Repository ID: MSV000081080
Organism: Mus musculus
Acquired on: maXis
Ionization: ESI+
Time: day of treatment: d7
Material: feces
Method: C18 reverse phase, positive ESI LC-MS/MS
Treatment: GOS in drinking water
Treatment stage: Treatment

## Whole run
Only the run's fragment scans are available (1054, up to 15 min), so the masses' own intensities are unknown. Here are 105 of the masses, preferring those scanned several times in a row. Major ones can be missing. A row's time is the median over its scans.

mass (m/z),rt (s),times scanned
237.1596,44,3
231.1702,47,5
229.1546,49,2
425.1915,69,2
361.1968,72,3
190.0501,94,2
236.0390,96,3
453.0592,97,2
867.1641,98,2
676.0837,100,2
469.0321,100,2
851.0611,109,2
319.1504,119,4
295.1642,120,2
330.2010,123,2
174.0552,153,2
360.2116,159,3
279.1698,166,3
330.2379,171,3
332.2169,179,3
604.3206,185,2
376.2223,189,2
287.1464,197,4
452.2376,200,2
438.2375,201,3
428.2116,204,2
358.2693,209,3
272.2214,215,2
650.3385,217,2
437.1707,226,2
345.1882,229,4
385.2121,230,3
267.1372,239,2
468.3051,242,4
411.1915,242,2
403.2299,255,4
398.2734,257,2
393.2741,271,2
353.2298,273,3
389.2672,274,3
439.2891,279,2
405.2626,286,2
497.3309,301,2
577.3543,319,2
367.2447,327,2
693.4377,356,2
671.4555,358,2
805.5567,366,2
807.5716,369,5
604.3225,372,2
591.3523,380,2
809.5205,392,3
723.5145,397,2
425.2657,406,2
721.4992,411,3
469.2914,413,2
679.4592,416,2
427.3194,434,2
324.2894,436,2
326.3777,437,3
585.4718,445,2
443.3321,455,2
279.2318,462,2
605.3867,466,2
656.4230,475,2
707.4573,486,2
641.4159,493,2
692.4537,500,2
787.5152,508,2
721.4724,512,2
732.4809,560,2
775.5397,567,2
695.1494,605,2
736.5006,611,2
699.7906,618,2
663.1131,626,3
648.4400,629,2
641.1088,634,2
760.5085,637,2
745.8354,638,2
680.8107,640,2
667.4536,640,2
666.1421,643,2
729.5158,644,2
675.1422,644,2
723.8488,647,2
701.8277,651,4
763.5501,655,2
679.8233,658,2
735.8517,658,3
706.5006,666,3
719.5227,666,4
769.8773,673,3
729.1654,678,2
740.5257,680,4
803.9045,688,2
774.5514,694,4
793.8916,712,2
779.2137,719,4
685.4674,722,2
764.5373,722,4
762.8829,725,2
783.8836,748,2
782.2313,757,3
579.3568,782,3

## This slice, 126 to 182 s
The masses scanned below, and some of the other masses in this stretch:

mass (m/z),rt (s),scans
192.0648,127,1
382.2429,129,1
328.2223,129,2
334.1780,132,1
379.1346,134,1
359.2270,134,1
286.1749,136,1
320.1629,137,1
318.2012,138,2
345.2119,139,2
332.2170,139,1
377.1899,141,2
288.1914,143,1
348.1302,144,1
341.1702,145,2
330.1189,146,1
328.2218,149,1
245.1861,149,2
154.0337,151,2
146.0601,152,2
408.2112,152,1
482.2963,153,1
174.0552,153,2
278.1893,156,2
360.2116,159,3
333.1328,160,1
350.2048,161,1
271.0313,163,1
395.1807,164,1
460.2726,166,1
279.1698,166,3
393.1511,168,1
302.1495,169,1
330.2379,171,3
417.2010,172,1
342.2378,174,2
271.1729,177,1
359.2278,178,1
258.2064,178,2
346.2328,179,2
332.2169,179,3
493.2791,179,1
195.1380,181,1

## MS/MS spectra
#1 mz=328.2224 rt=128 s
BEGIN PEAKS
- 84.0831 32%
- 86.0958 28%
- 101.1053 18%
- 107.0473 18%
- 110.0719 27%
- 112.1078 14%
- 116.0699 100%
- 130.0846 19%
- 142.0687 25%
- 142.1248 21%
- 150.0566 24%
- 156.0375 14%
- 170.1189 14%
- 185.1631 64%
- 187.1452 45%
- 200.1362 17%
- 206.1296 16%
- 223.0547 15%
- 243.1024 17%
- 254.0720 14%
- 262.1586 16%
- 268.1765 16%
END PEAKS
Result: Best ion formula, uncertain: C16H30N3O4+.

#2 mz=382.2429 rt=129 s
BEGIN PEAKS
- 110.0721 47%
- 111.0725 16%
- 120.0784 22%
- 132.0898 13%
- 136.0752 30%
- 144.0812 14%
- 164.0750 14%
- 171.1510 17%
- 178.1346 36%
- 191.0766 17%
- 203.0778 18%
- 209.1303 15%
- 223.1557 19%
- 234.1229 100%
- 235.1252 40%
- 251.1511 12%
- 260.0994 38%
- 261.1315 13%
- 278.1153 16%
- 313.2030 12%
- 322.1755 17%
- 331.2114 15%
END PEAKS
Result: Small ions: 144.0812 C10H10N+.

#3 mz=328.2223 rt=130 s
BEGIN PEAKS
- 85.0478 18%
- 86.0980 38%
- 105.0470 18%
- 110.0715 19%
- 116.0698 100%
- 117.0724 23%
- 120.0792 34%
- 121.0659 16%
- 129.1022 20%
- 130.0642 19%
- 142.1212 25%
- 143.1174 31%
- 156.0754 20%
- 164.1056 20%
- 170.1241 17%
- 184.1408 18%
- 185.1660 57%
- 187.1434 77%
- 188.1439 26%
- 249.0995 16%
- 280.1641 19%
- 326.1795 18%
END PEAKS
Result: Likely formula C16H29N3O4 ([M+H]+, ion C16H30N3O4+).

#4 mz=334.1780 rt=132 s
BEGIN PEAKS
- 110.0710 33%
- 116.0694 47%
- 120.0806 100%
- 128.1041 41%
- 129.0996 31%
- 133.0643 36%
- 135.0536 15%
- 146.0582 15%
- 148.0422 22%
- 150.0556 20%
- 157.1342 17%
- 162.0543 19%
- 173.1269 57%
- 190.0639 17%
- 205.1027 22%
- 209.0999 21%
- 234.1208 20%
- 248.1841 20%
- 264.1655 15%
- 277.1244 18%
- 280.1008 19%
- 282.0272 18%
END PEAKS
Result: Small ions: 120.0806 C8H10N+, 116.0694 C5H10NO2+, 110.0710 C5H8N3+.

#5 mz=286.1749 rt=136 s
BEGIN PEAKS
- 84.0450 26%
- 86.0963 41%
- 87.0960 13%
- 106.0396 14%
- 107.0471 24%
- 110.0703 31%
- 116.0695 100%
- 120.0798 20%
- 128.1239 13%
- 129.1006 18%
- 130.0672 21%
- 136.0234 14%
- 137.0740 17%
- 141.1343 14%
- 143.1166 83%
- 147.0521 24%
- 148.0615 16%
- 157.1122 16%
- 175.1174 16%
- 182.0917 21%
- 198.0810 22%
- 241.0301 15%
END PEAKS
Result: Best ion formula, uncertain: C13H24N3O4+. This scan alone may not settle the call.

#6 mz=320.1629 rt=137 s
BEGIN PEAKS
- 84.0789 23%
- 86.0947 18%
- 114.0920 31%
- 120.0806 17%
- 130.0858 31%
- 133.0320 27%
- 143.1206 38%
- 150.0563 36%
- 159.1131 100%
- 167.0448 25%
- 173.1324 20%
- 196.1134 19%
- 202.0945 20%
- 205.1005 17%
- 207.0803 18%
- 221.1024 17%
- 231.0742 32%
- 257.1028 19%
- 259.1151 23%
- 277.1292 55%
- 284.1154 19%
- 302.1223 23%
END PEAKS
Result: Small ions: 173.1324 C13H17+, 120.0806 C8H10N+.

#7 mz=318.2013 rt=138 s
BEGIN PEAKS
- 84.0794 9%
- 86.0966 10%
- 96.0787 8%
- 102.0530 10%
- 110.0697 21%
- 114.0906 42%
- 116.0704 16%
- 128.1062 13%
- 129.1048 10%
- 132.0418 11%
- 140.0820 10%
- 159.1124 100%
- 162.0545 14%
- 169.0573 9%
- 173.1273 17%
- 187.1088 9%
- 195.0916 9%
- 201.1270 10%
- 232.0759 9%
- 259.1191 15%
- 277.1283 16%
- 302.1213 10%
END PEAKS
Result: Likely formula C14H27N3O5 ([M+H]+, ion C14H28N3O5+). This scan alone may not settle the call. Confidence 0.74.
Peak formulas, by exact mass: m/z 173.1273 C8H17N2O2+ (C6H11NO3 lost) | m/z 162.0545 C9H8NO2+ | m/z 159.1124 C7H15N2O2+ (C7H13NO3 lost) | m/z 140.0820 C6H10N3O+ (C8H18O4 lost) | m/z 128.1062 C7H14NO+ (C7H14N2O4 lost) | m/z 116.0704 C5H10NO2+ | m/z 114.0906 C6H12NO+ | m/z 86.0966 C5H12N+
Possible structures for C14H27N3O5 [M+H]+ (probability): Ser-Leu-Val, CC(C)CC(NC(=O)C(N)CO)C(=O)NC(C(=O)O)C(C)C, p=0.12 | Ser-Ile-Val, CCC(C)C(NC(=O)C(N)CO)C(=O)NC(C(=O)O)C(C)C, p=0.08 | Ser-Val-Ile, CCC(C)C(NC(=O)C(NC(=O)C(N)CO)C(C)C)C(=O)O, p=0.07 | Leu-Ser-Val, CC(C)CC(N)C(=O)NC(CO)C(=O)NC(C(=O)O)C(C)C, p=0.05 | Ser-Val-Leu, CC(C)CC(NC(=O)C(NC(=O)C(N)CO)C(C)C)C(=O)O, p=0.04 | not listed, p=0.64

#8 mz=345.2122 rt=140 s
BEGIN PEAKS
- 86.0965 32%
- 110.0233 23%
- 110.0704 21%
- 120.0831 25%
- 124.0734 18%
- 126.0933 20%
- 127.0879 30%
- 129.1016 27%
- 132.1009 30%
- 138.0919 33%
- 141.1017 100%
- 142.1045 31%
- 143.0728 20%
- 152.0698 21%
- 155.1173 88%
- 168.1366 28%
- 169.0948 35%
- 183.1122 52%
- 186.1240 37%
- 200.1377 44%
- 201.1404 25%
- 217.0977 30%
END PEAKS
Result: Likely formula C15H28N4O5 ([M+H]+, ion C15H29N4O5+). This scan alone may not settle the call. Confidence 0.92.
Peak formulas, by exact mass: m/z 200.1377 C9H18N3O2+ (C6H11NO3 lost) | m/z 186.1240 C8H16N3O2+ (C7H13NO3 lost) | m/z 183.1122 C9H15N2O2+ (C6H14N2O3 lost) | m/z 155.1173 C8H15N2O+ (C7H14N2O4 lost) | m/z 152.0698 C8H10NO2+ (C7H19N3O3 lost) | m/z 143.0728 C10H9N+• | m/z 141.1017 C7H13N2O+ | m/z 132.1009 C6H14NO2+ | m/z 129.1016 C6H13N2O+ | m/z 124.0734 C5H8N4+• | m/z 110.0704 C5H8N3+ | m/z 110.0233 C5H4NO2+ | m/z 86.0965 C5H12N+

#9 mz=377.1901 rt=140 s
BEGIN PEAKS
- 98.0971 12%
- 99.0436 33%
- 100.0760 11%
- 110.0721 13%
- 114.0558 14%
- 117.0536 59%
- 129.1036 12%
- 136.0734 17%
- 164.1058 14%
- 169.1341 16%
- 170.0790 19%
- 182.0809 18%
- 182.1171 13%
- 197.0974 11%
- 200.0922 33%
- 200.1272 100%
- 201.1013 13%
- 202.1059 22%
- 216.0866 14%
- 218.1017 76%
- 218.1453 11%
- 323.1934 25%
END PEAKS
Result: Formula candidates: C16H29N2O8+ 0.48. Small ions: 117.0536 C5H9O3+, 100.0760 C5H10NO+.

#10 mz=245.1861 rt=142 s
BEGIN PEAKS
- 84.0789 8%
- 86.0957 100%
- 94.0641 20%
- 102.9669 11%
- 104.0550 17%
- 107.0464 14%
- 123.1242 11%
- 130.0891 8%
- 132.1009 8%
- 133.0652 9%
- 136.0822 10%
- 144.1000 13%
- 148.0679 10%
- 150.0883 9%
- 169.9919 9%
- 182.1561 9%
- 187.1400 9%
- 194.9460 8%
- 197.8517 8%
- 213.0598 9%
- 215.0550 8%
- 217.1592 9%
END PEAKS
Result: Best ion formula, uncertain: C12H25N2O3+. Confidence 0.89. Likely class: Carboxylic acids and derivatives. This scan alone may not settle the call.
Peak formulas, by exact mass: m/z 133.0652 C9H9O+ | m/z 132.1009 C6H14NO2+ (C6H11NO lost) | m/z 94.0641 C6H8N+ | m/z 86.0957 C5H12N+ (C7H13NO3 lost)

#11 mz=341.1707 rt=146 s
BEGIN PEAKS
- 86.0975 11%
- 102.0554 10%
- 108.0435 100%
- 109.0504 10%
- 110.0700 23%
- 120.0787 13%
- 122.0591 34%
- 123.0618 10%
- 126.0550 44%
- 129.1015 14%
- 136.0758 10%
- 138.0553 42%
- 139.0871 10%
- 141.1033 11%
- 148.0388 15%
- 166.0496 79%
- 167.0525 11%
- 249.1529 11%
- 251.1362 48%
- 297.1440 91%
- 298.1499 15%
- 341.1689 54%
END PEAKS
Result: Formula candidates: C16H25N2O6+ 0.11. Small ions: 138.0553 C7H8NO2+, 136.0758 C8H10NO+, 126.0550 C6H8NO2+, 102.0554 C4H8NO2+.

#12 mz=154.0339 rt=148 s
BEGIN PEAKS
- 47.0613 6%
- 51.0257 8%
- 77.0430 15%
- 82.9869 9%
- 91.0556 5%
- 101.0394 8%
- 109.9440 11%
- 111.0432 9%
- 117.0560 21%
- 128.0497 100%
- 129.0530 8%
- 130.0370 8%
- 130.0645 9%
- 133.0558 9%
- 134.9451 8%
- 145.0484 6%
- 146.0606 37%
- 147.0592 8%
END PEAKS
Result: No annotation.

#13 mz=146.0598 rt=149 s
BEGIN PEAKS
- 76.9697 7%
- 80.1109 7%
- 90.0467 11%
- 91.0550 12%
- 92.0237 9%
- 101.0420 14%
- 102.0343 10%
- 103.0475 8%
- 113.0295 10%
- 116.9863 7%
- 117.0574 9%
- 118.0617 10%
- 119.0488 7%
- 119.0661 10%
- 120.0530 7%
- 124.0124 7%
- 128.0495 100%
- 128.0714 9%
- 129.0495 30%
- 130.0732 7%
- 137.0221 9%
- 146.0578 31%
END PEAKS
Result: Ion formula C9H8NO+; adduct and structure open. Confidence 1.00.
Peak formulas, by exact mass: m/z 128.0495 C9H6N+ (H2O lost) | m/z 119.0488 C8H7O+ (HCN lost) | m/z 102.0343 C7H4N+ (C2H4O lost) | m/z 90.0467 C7H6+•

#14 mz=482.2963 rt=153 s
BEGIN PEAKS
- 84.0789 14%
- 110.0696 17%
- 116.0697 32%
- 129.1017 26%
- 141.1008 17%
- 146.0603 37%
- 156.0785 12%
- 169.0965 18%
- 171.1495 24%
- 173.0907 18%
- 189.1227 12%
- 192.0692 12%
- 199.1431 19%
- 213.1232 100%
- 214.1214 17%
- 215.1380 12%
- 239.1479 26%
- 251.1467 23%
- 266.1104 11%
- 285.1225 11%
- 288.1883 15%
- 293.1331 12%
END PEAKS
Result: Small ions: 173.0907 C7H13N2O3+, 171.1495 C9H19N2O+, 116.0697 C5H10NO2+.

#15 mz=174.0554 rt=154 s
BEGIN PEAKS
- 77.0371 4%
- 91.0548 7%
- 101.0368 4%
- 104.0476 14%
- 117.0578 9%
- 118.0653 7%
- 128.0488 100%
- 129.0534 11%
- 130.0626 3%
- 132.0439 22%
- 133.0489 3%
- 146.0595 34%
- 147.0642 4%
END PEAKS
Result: Ion formula C10H8NO2+; adduct and structure open. Confidence 1.00.
Peak formulas, by exact mass: m/z 146.0595 C9H8NO+ (CO lost) | m/z 132.0439 C8H6NO+ (C2H2O lost) | m/z 128.0488 C9H6N+ (CH2O2 lost) | m/z 118.0653 C8H8N+ (C2O2 lost) | m/z 91.0548 C7H7+ (C3HNO2 lost)

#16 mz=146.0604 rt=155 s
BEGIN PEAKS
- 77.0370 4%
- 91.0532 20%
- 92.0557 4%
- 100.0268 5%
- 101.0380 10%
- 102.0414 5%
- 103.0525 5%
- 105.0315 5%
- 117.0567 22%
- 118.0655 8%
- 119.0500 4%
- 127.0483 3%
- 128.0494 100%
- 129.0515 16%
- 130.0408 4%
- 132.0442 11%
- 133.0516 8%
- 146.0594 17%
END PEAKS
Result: Ion formula C9H8NO+; adduct and structure open. May be an in-source fragment. Confidence 1.00.
Peak formulas, by exact mass: m/z 146.0594 C9H8NO+ precursor | m/z 132.0442 C8H6NO+ (CH2 lost) | m/z 128.0494 C9H6N+ (H2O lost) | m/z 118.0655 C8H8N+ (CO lost) | m/z 117.0567 C8H7N+• | m/z 101.0380 C8H5+ (CH3NO lost) | m/z 91.0532 C7H7+ (C2HNO lost)

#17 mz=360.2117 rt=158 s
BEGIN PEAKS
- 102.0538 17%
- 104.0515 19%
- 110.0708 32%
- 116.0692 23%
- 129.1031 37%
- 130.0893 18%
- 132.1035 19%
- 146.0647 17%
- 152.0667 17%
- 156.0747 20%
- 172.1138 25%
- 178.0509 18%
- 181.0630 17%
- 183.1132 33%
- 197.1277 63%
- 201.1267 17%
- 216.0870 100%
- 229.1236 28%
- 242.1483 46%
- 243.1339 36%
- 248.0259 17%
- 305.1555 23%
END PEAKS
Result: Likely formula C16H29N3O6 ([M+H]+, ion C16H30N3O6+). This scan alone may not settle the call. Confidence 0.86.
Peak formulas, by exact mass: m/z 243.1339 C11H19N2O4+ (C5H11NO2 lost) | m/z 242.1483 C11H20N3O3+ (C5H10O3 lost) | m/z 216.0870 C9H14NO5+ (C7H16N2O lost) | m/z 201.1267 C14H17O+ | m/z 197.1277 C10H17N2O2+ (C6H13NO4 lost) | m/z 183.1132 C9H15N2O2+ (C7H15NO4 lost) | m/z 181.0630 C11H7N3+• | m/z 152.0667 C3H10N3O4+ | m/z 110.0708 C5H8N3+ | m/z 102.0538 C4H8NO2+

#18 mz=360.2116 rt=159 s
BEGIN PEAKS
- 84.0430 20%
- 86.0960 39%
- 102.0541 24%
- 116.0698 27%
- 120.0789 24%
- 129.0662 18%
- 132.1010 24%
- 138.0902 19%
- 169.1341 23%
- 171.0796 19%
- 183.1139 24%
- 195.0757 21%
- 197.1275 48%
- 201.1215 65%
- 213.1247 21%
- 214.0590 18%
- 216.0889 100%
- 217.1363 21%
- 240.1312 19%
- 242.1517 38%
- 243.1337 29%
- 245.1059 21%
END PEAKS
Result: Ion formula C16H30N3O6+; adduct and structure open. This scan alone may not settle the call.

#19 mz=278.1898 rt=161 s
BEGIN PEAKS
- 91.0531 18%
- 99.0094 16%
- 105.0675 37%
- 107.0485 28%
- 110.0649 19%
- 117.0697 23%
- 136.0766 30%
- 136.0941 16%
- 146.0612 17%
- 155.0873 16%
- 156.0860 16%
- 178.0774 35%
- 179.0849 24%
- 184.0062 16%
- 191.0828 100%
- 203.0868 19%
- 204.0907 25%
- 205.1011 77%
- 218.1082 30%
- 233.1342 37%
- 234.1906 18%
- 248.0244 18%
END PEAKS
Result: Ion formula C20H24N+; adduct and structure open. Some main peaks are unassigned, so the spectrum may be mixed.

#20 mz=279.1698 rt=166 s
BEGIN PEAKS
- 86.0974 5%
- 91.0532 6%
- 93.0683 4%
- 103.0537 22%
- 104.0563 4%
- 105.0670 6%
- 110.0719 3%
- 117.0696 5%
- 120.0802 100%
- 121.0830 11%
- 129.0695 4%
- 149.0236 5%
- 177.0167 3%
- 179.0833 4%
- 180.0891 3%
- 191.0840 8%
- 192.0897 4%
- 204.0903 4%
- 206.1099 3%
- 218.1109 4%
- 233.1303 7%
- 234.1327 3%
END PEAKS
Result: [M+H]+ of C15H22N2O3; a weak lead is Phenylalanylisoleucine, CCC(C)C(NC(=O)C(N)Cc1ccccc1)C(=O)O or something close to it. Confidence 0.67.
Peak formulas, by exact mass: m/z 149.0236 C8H5O3+ (C7H18N2 lost) | m/z 120.0802 C8H10N+ (C7H13NO3 lost) | m/z 117.0696 C9H9+ (C6H14N2O3 lost) | m/z 103.0537 C8H7+ (C7H16N2O3 lost) | m/z 91.0532 C7H7+ (C8H16N2O3 lost)

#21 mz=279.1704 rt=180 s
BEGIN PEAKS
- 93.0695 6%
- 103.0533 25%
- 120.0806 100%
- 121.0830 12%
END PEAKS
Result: Ion formula C15H23N2O3+; adduct and structure open. Confidence 1.00.
Peak formulas, by exact mass: m/z 120.0806 C8H10N+ (C7H13NO3 lost) | m/z 103.0533 C8H7+ (C7H16N2O3 lost) | m/z 93.0695 C7H9+ (C8H14N2O3 lost)

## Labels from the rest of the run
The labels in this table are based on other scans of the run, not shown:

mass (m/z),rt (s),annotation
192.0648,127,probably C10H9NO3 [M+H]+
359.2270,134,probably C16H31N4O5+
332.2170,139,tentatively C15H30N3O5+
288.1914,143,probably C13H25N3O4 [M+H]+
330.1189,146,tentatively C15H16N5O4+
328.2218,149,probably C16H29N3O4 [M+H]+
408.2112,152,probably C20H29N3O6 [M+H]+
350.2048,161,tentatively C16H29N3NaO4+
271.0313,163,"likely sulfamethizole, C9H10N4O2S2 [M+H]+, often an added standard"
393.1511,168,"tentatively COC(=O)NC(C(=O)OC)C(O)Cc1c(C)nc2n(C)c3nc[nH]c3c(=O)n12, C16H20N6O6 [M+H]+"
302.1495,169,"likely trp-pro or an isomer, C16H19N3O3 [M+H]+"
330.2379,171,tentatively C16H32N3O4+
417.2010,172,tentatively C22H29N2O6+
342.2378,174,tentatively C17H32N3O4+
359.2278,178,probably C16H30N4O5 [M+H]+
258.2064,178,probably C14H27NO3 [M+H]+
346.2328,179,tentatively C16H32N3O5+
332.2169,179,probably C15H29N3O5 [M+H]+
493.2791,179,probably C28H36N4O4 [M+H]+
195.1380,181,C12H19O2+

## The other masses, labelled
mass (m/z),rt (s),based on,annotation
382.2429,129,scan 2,unknown
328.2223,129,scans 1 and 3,probably C16H29N3O4 [M+H]+
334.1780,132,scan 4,unknown
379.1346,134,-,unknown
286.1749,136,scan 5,tentatively C13H24N3O4+
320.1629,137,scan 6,unknown
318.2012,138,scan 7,probably C14H27N3O5 [M+H]+
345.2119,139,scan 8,probably C15H28N4O5 [M+H]+
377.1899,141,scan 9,unknown
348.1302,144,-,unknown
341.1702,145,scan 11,unknown
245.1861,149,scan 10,tentatively C12H25N2O3+
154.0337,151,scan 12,unknown
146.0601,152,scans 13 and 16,C9H8NO+
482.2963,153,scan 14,unknown
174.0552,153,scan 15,C10H8NO2+
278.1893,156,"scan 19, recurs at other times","probably C20H24N+ (the spectrum may be mixed) (perhaps background, or a peak's tail)"
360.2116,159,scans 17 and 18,probably C16H29N3O6 [M+H]+
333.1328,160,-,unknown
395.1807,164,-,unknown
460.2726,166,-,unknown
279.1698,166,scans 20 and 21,"tentatively Phenylalanylisoleucine or an isomer, C15H22N2O3 [M+H]+"
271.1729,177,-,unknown